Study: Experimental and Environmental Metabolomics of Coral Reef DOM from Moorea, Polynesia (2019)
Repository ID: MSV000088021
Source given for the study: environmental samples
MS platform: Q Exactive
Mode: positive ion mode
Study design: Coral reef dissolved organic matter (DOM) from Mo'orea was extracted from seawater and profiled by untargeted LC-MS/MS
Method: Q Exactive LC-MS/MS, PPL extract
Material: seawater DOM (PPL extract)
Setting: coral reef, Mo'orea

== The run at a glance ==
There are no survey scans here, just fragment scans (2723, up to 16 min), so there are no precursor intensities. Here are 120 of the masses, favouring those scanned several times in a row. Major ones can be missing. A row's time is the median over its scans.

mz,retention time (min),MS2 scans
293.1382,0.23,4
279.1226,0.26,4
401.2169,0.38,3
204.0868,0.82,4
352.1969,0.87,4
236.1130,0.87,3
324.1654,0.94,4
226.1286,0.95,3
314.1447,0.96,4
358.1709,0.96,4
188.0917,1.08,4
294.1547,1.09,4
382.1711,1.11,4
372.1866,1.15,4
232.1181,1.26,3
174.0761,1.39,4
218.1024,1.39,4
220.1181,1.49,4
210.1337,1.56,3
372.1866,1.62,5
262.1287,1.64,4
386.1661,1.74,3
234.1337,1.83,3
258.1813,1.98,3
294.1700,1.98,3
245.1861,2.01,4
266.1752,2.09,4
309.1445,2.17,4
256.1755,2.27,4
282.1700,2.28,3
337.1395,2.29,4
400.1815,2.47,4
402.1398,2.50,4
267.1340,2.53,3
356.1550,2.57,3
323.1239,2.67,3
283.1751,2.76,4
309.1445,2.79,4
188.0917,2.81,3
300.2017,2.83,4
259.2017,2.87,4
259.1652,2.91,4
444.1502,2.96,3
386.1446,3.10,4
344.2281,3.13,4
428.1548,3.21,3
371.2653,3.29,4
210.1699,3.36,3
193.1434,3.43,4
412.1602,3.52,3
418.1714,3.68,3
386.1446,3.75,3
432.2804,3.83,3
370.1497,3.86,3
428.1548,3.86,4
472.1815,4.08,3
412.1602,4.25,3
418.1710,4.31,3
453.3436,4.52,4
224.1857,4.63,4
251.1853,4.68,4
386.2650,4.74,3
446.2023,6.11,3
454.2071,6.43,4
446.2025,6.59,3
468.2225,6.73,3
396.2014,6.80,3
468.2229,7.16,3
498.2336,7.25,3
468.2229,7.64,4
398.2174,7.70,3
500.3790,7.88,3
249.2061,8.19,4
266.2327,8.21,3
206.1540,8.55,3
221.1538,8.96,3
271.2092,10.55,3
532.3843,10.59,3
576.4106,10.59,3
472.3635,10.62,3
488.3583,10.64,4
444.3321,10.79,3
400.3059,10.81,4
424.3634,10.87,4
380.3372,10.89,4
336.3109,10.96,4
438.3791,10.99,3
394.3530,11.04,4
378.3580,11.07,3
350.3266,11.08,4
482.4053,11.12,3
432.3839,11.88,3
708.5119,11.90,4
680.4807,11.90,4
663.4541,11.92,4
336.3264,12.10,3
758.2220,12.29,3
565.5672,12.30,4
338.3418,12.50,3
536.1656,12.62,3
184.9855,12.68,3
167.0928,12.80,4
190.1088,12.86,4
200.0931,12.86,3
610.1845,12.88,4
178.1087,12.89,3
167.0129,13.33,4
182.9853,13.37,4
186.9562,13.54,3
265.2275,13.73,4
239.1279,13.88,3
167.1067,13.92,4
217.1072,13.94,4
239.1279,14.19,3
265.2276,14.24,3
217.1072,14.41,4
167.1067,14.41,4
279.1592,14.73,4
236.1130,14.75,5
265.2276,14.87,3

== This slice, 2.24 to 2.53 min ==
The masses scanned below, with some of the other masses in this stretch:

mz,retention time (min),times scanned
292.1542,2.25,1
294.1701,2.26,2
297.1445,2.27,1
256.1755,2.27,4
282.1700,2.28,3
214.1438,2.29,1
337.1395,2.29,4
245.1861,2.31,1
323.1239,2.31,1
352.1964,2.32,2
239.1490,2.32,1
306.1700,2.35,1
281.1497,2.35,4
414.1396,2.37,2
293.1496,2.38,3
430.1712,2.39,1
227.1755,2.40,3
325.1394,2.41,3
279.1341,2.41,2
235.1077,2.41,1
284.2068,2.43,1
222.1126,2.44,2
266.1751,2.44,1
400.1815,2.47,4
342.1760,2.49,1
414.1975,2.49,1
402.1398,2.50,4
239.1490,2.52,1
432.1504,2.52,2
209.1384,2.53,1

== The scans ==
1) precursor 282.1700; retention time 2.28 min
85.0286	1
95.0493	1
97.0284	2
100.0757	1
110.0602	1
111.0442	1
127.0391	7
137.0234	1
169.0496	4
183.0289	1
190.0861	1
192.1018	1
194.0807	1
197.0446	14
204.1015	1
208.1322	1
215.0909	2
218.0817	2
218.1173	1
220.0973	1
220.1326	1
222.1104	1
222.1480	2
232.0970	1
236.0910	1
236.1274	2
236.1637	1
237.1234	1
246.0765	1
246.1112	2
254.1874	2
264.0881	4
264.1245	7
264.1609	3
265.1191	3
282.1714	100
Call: The ion is C15H24NO4+.

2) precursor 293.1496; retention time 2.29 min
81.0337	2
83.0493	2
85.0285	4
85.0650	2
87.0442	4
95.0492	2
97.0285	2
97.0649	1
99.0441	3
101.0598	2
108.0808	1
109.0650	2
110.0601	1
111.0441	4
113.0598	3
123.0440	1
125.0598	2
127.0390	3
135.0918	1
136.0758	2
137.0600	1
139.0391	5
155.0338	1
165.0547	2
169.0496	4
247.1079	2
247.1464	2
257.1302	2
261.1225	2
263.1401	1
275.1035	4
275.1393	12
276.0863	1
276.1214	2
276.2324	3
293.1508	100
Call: Best ion formula, uncertain: C15H21N2O4+. Confidence 0.89.
Annotated peaks:
  81.0337: C5H5O+
  83.0493: C5H7O+
  85.0285: C4H5O2+
  85.0650: C5H9O+
  87.0442: C4H7O2+
  95.0492: C6H7O+
  97.0285: C5H5O2+
  97.0649: C6H9O+
  99.0441: C5H7O2+
  101.0598: C5H9O2+
  108.0808: C7H10N+
  109.0650: C7H9O+
  110.0601: C6H8NO+
  111.0441: C6H7O2+
  113.0598: C6H9O2+
  123.0440: C7H7O2+
  125.0598: C7H9O2+
  127.0390: C6H7O3+
  135.0918: C8H11N2+
  136.0758: C8H10NO+
  137.0600: C8H9O2+
  139.0391: C7H7O3+
  155.0338: C7H7O4+
  165.0547: C9H9O3+
  169.0496: C8H9O4+
  247.1079: C13H15N2O3+ (loss of C2H6O)
  263.1401: C14H19N2O3+ (loss of CH2O)
  275.1393: C15H19N2O3+ (loss of H2O)
  293.1508: precursor

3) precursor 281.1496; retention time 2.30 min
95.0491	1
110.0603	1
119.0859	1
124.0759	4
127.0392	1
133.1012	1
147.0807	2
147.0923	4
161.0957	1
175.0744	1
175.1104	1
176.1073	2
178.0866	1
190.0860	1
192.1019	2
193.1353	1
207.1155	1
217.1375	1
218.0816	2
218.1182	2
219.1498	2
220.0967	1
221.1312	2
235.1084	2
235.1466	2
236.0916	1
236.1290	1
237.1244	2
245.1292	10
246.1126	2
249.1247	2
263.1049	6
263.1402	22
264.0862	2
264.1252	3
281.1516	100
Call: Candidate ion formulas, none certain: C14H21N2O4+, score 0.94. Top candidate: [M+H]+ of C14H20N2O4. Under C14H21N2O4+: fragments: 263.1402 C14H19N2O3+, 246.1126 C14H16NO3+, 245.1292 C14H17N2O2+, 237.1244 C12H17N2O3+, 236.1290 C13H18NO3+, 236.0916 C12H14NO4+, 235.1084 C12H15N2O3+, 220.0967 C12H14NO3+, 219.1498 C13H19N2O+, 218.1182 C13H16NO2+, 218.0816 C12H12NO3+, 192.1019 C11H14NO2+, 190.0860 C11H12NO2+, 178.0866 C10H12NO2+, 176.1073 C11H14NO+, 161.0957 C11H13O+, 147.0923 C9H11N2+, 147.0807 C10H11O+, 133.1012 C10H13+, 127.0392 C6H7O3+, 124.0759 C7H10NO+, 119.0859 C9H11+, 110.0603 C6H8NO+, 95.0491 C6H7O+. Precursor loses H2O to 263.1402, 2 H2O to 245.1292.

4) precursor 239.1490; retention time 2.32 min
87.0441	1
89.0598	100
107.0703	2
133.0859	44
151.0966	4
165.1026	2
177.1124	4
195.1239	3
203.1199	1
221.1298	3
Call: Likely pentaethylene glycol, OCCOCCOCCOCCOCCO (C10H22O6, [M+H]+). Confidence 0.90. Likely class: Organooxygen compounds.
Structure candidates for C10H22O6 [M+H]+, most likely first:
  pentaethylene glycol, OCCOCCOCCOCCOCCO (0.90)
  something else (0.10)
Annotated peaks:
  89.0598: C4H9O2+
  133.0859: C6H13O3+
  177.1124: C8H17O4+ (loss of C2H6O2)

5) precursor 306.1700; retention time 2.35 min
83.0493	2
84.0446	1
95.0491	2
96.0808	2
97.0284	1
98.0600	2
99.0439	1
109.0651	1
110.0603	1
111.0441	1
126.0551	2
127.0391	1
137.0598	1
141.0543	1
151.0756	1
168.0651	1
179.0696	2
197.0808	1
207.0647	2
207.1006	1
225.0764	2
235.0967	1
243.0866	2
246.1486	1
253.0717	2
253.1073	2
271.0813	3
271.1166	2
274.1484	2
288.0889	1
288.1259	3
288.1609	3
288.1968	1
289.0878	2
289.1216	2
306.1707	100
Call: The ion is C17H24NO4+. A better scan would help confirm this. Confidence 0.90.
Annotated peaks:
  83.0493: C5H7O+
  84.0446: C4H6NO+
  95.0491: C6H7O+
  96.0808: C6H10N+
  97.0284: C5H5O2+
  98.0600: C5H8NO+
  99.0439: C5H7O2+
  109.0651: C7H9O+
  110.0603: C6H8NO+
  111.0441: C6H7O2+
  126.0551: C6H8NO2+
  127.0391: C6H7O3+
  137.0598: C8H9O2+
  141.0543: C7H9O3+
  151.0756: C9H11O2+
  168.0651: C8H10NO3+
  179.0696: C10H11O3+
  197.0808: C10H13O4+
  207.0647: C11H11O4+ (loss of C6H13N)
  235.0967: C13H15O4+ (loss of C4H9N)
  246.1486: C15H20NO2+ (loss of C2H4O2)
  306.1707: precursor

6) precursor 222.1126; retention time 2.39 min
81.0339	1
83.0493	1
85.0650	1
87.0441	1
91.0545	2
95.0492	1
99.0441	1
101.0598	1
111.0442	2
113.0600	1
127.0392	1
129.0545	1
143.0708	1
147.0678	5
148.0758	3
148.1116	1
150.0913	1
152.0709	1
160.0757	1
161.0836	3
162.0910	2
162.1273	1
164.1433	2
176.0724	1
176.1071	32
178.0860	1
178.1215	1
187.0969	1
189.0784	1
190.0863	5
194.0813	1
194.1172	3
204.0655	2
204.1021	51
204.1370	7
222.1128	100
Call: Likely formula C12H15NO3 ([M+H]+, ion C12H16NO3+). Confidence 0.91.
Annotated peaks:
  148.0758: C9H10NO+ (loss of C3H6O2)
  162.0910: C10H12NO+ (loss of C2H4O2)
  176.1071: C11H14NO+ (loss of CH2O2)
  190.0863: C11H12NO2+ (loss of CH4O)
  194.1172: C11H16NO2+ (loss of CO)
  204.1021: C12H14NO2+ (loss of H2O)
  222.1128: precursor

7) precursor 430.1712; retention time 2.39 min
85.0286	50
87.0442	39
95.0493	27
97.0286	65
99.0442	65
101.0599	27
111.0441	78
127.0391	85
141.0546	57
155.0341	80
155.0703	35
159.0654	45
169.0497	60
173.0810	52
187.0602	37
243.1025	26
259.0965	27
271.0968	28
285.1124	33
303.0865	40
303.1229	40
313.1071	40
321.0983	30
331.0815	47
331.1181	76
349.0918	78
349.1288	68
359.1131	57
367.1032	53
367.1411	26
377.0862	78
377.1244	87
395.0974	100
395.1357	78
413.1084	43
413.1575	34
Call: Likely formula C19H24O10 ([M+NH4]+, ion C19H28NO10+). Confidence 0.96.
Annotated peaks:
  85.0286: C4H5O2+
  87.0442: C4H7O2+
  95.0493: C6H7O+
  97.0286: C5H5O2+
  99.0442: C5H7O2+
  101.0599: C5H9O2+
  111.0441: C6H7O2+
  127.0391: C6H7O3+
  141.0546: C7H9O3+
  155.0341: C7H7O4+
  155.0703: C8H11O3+
  159.0654: C7H11O4+
  169.0497: C8H9O4+
  173.0810: C8H13O4+
  187.0602: C8H11O5+
  271.0968: C16H15O4+
  285.1124: C17H17O4+
  303.0865: C16H15O6+
  303.1229: C17H19O5+
  313.1071: C18H17O5+
  331.0815: C17H15O7+
  331.1181: C18H19O6+
  349.0918: C17H17O8+
  349.1288: C18H21O7+
  359.1131: C19H19O7+
  367.1032: C17H19O9+
  377.1244: C19H21O8+ (loss of 2 H2O + NH3)

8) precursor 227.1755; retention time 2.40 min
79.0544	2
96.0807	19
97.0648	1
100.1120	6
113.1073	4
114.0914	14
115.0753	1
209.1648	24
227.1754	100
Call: The ion is C12H23N2O2+. Confidence 0.99.
Annotated peaks:
  79.0544: C6H7+
  96.0807: C6H10N+
  100.1120: C6H14N+
  113.1073: C6H13N2+
  114.0914: C6H12NO+
  115.0753: C6H11O2+
  209.1648: C12H21N2O+ (loss of H2O)
  227.1754: precursor

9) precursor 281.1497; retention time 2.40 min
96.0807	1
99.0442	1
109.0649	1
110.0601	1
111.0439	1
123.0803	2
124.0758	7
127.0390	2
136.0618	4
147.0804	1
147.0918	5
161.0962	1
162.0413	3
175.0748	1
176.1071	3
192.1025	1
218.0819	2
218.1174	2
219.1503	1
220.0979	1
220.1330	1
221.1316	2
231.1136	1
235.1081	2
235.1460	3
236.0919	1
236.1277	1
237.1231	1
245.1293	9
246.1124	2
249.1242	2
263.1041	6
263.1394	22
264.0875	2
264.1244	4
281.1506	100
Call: The ion is C14H21N2O4+. Confidence 0.97.
Annotated peaks:
  96.0807: C6H10N+
  99.0442: C5H7O2+
  109.0649: C7H9O+
  110.0601: C6H8NO+
  111.0439: C6H7O2+
  123.0803: C8H11O+
  124.0758: C7H10NO+
  127.0390: C6H7O3+
  147.0804: C10H11O+
  147.0918: C9H11N2+
  161.0962: C11H13O+
  175.0748: C11H11O2+
  176.1071: C11H14NO+
  192.1025: C11H14NO2+ (loss of C3H7NO2)
  218.0819: C12H12NO3+
  218.1174: C13H16NO2+ (loss of CH5NO2)
  219.1503: C13H19N2O+ (loss of CH2O3)
  220.0979: C12H14NO3+ (loss of C2H7NO)
  220.1330: C13H18NO2+ (loss of CH3NO2)
  231.1136: C13H15N2O2+
  235.1081: C12H15N2O3+ (loss of C2H6O)
  236.0919: C12H14NO4+ (loss of C2H7N)
  236.1277: C13H18NO3+ (loss of CH3NO)
  237.1231: C12H17N2O3+ (loss of C2H4O)
  245.1293: C14H17N2O2+ (loss of 2 H2O)
  246.1124: C14H16NO3+ (loss of H2O + NH3)
  249.1242: C13H17N2O3+ (loss of CH4O)
  263.1394: C14H19N2O3+ (loss of H2O)
  281.1506: precursor

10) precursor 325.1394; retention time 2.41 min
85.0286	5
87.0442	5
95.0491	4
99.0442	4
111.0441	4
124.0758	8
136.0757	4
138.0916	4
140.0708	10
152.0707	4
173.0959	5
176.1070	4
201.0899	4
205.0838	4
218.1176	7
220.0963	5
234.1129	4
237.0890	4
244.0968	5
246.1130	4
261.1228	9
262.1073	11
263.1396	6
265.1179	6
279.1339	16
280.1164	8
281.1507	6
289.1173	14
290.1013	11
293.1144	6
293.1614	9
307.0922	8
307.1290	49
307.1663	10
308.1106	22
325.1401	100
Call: The ion is C15H21N2O6+. Confidence 0.99.
Annotated peaks:
  85.0286: C4H5O2+
  87.0442: C4H7O2+
  95.0491: C6H7O+
  99.0442: C5H7O2+
  111.0441: C6H7O2+
  124.0758: C7H10NO+
  136.0757: C8H10NO+
  138.0916: C8H12NO+
  140.0708: C7H10NO2+
  152.0707: C8H10NO2+
  173.0959: C12H13O+
  176.1070: C11H14NO+
  218.1176: C13H16NO2+
  220.0963: C12H14NO3+
  234.1129: C13H16NO3+ (loss of C2H5NO3)
  244.0968: C14H14NO3+
  246.1130: C14H16NO3+ (loss of CH5NO3)
  261.1228: C14H17N2O3+ (loss of CH2O2 + H2O)
  262.1073: C14H16NO4+ (loss of CH5NO2)
  263.1396: C14H19N2O3+ (loss of CH2O3)
  265.1179: C13H17N2O4+ (loss of C2H4O2)
  279.1339: C14H19N2O4+ (loss of CH2O2)
  281.1507: C14H21N2O4+ (loss of CO2)
  293.1144: C14H17N2O5+ (loss of CH4O)
  307.1290: C15H19N2O5+ (loss of H2O)
  325.1401: precursor

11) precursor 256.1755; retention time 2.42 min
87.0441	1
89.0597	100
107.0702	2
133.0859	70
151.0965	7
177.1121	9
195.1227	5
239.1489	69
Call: Comes out with scan 4, and the two masses fit one molecule, C10H22O6, as [M+H]+ there and [M+NH4]+ here. Best structure, with high confidence: pentaethylene glycol, OCCOCCOCCOCCOCCO (C10H22O6, [M+NH4]+). Confidence 0.91.
Structure candidates for C10H22O6 [M+NH4]+, most likely first:
  pentaethylene glycol, OCCOCCOCCOCCOCCO (0.91)
  something else (0.09)
Annotated peaks:
  89.0597: C4H9O2+
  133.0859: C6H13O3+
  151.0965: C6H15O4+
  177.1121: C8H17O4+
  195.1227: C8H19O5+ (loss of C2H7NO)
  239.1489: C10H23O6+ (loss of NH3)

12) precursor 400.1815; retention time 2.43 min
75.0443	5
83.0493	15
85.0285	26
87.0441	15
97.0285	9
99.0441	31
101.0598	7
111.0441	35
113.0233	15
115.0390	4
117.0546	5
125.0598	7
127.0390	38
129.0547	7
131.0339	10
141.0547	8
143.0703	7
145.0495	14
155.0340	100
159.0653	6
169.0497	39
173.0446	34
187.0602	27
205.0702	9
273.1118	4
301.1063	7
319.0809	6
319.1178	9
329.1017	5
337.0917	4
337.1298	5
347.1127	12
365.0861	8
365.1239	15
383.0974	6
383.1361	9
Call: Likely formula C15H26O11 ([M+NH4]+, ion C15H30NO11+). Confidence 0.99. Likely class: Organooxygen compounds.
Annotated peaks:
  75.0443: C3H7O2+
  83.0493: C5H7O+
  85.0285: C4H5O2+
  87.0441: C4H7O2+
  97.0285: C5H5O2+
  99.0441: C5H7O2+
  101.0598: C5H9O2+
  111.0441: C6H7O2+
  113.0233: C5H5O3+
  115.0390: C5H7O3+
  117.0546: C5H9O3+
  125.0598: C7H9O2+
  127.0390: C6H7O3+
  129.0547: C6H9O3+
  131.0339: C5H7O4+
  141.0547: C7H9O3+
  143.0703: C7H11O3+
  145.0495: C6H9O4+
  155.0340: C7H7O4+
  159.0653: C7H11O4+
  169.0497: C8H9O4+
  173.0446: C7H9O5+
  187.0602: C8H11O5+
  205.0702: C8H13O6+

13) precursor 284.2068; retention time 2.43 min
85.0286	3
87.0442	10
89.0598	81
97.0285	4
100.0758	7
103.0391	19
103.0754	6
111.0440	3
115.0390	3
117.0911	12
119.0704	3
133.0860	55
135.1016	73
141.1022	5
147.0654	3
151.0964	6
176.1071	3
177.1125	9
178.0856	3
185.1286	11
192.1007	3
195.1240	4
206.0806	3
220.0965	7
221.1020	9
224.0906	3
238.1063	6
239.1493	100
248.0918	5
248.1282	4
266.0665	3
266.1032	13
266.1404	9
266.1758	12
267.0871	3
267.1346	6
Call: Likely formula C12H26O6 ([M+NH4]+, ion C12H30NO6+). Confidence 0.88. Likely class: Organooxygen compounds.
Structure candidates for C12H26O6 [M+NH4]+, most likely first:
  3,6,9,12,15-Pentaoxaheptadecan-1-ol, CCOCCOCCOCCOCCOCCO (0.41)
  something else (0.59)
Annotated peaks:
  87.0442: C4H7O2+
  89.0598: C4H9O2+
  103.0391: C4H7O3+
  103.0754: C5H11O2+
  117.0911: C6H13O2+
  133.0860: C6H13O3+
  135.1016: C6H15O3+
  151.0964: C6H15O4+
  239.1493: C10H23O6+ (loss of C2H7N)

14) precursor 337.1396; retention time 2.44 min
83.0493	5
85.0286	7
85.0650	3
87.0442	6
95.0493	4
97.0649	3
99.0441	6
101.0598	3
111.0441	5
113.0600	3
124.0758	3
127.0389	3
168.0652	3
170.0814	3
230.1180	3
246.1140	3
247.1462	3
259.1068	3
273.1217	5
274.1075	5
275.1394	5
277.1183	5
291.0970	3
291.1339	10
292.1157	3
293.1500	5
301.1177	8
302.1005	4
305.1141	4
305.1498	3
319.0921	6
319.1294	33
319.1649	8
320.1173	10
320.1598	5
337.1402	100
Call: Likely formula C16H20N2O6 ([M+H]+, ion C16H21N2O6+). Confidence 0.76.
Annotated peaks:
  83.0493: C5H7O+
  85.0286: C4H5O2+
  85.0650: C5H9O+
  87.0442: C4H7O2+
  95.0493: C6H7O+
  97.0649: C6H9O+
  99.0441: C5H7O2+
  101.0598: C5H9O2+
  111.0441: C6H7O2+
  113.0600: C6H9O2+
  124.0758: C7H10NO+
  127.0389: C6H7O3+
  168.0652: C8H10NO3+
  170.0814: C8H12NO3+
  230.1180: C14H16NO2+
  273.1217: C12H19NO6+•
  274.1075: C15H16NO4+ (loss of CH5NO2)
  275.1394: C15H19N2O3+ (loss of CH2O3)
  277.1183: C14H17N2O4+ (loss of C2H4O2)
  291.0970: C14H15N2O5+ (loss of C2H6O)
  291.1339: C15H19N2O4+ (loss of CH2O2)
  293.1500: C15H21N2O4+ (loss of CO2)
  301.1177: C16H17N2O4+ (loss of 2 H2O)
  305.1141: C15H17N2O5+ (loss of CH4O)
  319.1294: C16H19N2O5+ (loss of H2O)
  337.1402: precursor

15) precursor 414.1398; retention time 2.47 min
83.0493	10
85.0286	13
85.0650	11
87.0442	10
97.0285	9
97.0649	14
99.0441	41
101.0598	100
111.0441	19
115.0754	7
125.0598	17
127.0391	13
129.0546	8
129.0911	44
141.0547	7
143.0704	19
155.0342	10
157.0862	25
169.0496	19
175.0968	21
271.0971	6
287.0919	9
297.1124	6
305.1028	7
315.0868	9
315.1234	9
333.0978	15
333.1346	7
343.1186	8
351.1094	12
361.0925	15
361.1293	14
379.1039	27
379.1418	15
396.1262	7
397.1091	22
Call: Likely formula C18H20O10 ([M+NH4]+, ion C18H24NO10+). Confidence 0.91.
Annotated peaks:
  83.0493: C5H7O+
  85.0286: C4H5O2+
  85.0650: C5H9O+
  87.0442: C4H7O2+
  97.0285: C5H5O2+
  97.0649: C6H9O+
  99.0441: C5H7O2+
  101.0598: C5H9O2+
  111.0441: C6H7O2+
  115.0754: C6H11O2+
  125.0598: C7H9O2+
  127.0391: C6H7O3+
  129.0546: C6H9O3+
  129.0911: C7H13O2+
  141.0547: C7H9O3+
  143.0704: C7H11O3+
  155.0342: C7H7O4+
  157.0862: C8H13O3+
  169.0496: C8H9O4+
  175.0968: C8H15O4+
  271.0971: C16H15O4+
  287.0919: C16H15O5+
  305.1028: C16H17O6+
  315.0868: C17H15O6+
  333.0978: C17H17O7+
  361.0925: C18H17O8+ (loss of 2 H2O + NH3)

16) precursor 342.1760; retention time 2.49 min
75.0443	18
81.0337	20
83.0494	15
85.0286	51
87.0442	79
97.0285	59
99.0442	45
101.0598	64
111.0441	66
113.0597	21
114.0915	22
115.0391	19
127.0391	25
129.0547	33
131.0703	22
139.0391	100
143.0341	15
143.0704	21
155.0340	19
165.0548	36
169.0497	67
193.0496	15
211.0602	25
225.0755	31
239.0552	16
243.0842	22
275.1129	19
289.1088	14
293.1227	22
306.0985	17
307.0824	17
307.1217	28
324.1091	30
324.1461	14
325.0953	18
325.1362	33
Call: The ion is C13H28NO9+. Confidence 0.91.
Annotated peaks:
  75.0443: C3H7O2+
  81.0337: C5H5O+
  83.0494: C5H7O+
  85.0286: C4H5O2+
  87.0442: C4H7O2+
  97.0285: C5H5O2+
  99.0442: C5H7O2+
  101.0598: C5H9O2+
  111.0441: C6H7O2+
  113.0597: C6H9O2+
  115.0391: C5H7O3+
  127.0391: C6H7O3+
  129.0547: C6H9O3+
  131.0703: C6H11O3+
  139.0391: C7H7O3+
  143.0341: C6H7O4+
  143.0704: C7H11O3+
  155.0340: C7H7O4+
  165.0548: C9H9O3+
  169.0497: C8H9O4+
  211.0602: C10H11O5+
  225.0755: C11H13O5+
  275.1129: C12H19O7+
  293.1227: C12H21O8+

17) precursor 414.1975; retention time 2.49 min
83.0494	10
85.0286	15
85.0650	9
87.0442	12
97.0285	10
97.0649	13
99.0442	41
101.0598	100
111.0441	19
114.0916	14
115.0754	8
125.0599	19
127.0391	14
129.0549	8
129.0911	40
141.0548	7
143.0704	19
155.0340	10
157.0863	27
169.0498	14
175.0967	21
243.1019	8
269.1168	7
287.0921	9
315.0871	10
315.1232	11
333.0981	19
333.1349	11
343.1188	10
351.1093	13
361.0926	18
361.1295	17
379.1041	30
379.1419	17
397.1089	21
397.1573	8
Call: Best ion formula, uncertain: C16H32NO11+. Confidence 0.88.
Annotated peaks:
  83.0494: C5H7O+
  85.0286: C4H5O2+
  85.0650: C5H9O+
  87.0442: C4H7O2+
  97.0285: C5H5O2+
  97.0649: C6H9O+
  99.0442: C5H7O2+
  101.0598: C5H9O2+
  111.0441: C6H7O2+
  115.0754: C6H11O2+
  125.0599: C7H9O2+
  127.0391: C6H7O3+
  129.0549: C6H9O3+
  129.0911: C7H13O2+
  141.0548: C7H9O3+
  143.0704: C7H11O3+
  155.0340: C7H7O4+
  157.0863: C8H13O3+
  169.0498: C8H9O4+
  175.0967: C8H15O4+

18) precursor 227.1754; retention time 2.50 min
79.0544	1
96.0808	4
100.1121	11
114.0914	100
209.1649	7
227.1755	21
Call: The ion is C12H23N2O2+. Confidence 0.99.
Annotated peaks:
  100.1121: C6H14N+
  114.0914: C6H12NO+
  209.1649: C12H21N2O+ (loss of H2O)
  227.1755: precursor

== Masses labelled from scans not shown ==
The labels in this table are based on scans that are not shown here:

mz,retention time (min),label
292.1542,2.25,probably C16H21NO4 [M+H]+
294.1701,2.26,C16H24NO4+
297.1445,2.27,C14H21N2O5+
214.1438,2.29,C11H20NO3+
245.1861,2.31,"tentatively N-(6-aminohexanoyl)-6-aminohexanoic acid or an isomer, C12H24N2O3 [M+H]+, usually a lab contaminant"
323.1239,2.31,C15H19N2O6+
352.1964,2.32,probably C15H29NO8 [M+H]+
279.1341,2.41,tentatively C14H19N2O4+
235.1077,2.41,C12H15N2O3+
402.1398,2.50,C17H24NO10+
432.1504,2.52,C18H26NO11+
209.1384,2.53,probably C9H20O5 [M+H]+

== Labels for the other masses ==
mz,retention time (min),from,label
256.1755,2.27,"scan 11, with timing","probably [M+NH4]+ of the molecule that gives 239.1490 (likely pentaethylene glycol), usually a lab contaminant"
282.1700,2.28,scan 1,probably C15H24NO4+
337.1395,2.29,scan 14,probably C16H20N2O6 [M+H]+
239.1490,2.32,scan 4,"likely pentaethylene glycol, C10H22O6 [M+H]+, usually a lab contaminant"
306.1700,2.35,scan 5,probably C17H24NO4+
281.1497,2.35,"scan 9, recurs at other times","C14H21N2O4+ (perhaps background, or a peak's tail)"
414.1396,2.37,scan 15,probably C18H20O10 [M+NH4]+
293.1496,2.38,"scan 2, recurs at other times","tentatively C15H21N2O4+ (perhaps background, or a peak's tail)"
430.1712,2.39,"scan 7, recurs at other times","probably C19H24O10 [M+NH4]+ (perhaps background, or a peak's tail)"
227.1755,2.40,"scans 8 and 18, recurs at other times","C12H23N2O2+ (perhaps background, or a peak's tail)"
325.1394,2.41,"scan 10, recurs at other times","C15H21N2O6+ (perhaps background, or a peak's tail)"
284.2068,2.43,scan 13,probably C12H26O6 [M+NH4]+
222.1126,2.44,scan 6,probably C12H15NO3 [M+H]+
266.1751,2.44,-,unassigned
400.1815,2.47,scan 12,probably C15H26O11 [M+NH4]+
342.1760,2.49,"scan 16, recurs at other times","C13H28NO9+ (perhaps background, or a peak's tail)"
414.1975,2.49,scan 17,tentatively C16H32NO11+
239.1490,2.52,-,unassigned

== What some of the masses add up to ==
- At 2.32 min, 2 masses probably come from one molecule, likely pentaethylene glycol (C10H22O6), usually a lab contaminant: 239.1490 [M+H]+ and 256.1755 [M+NH4]+.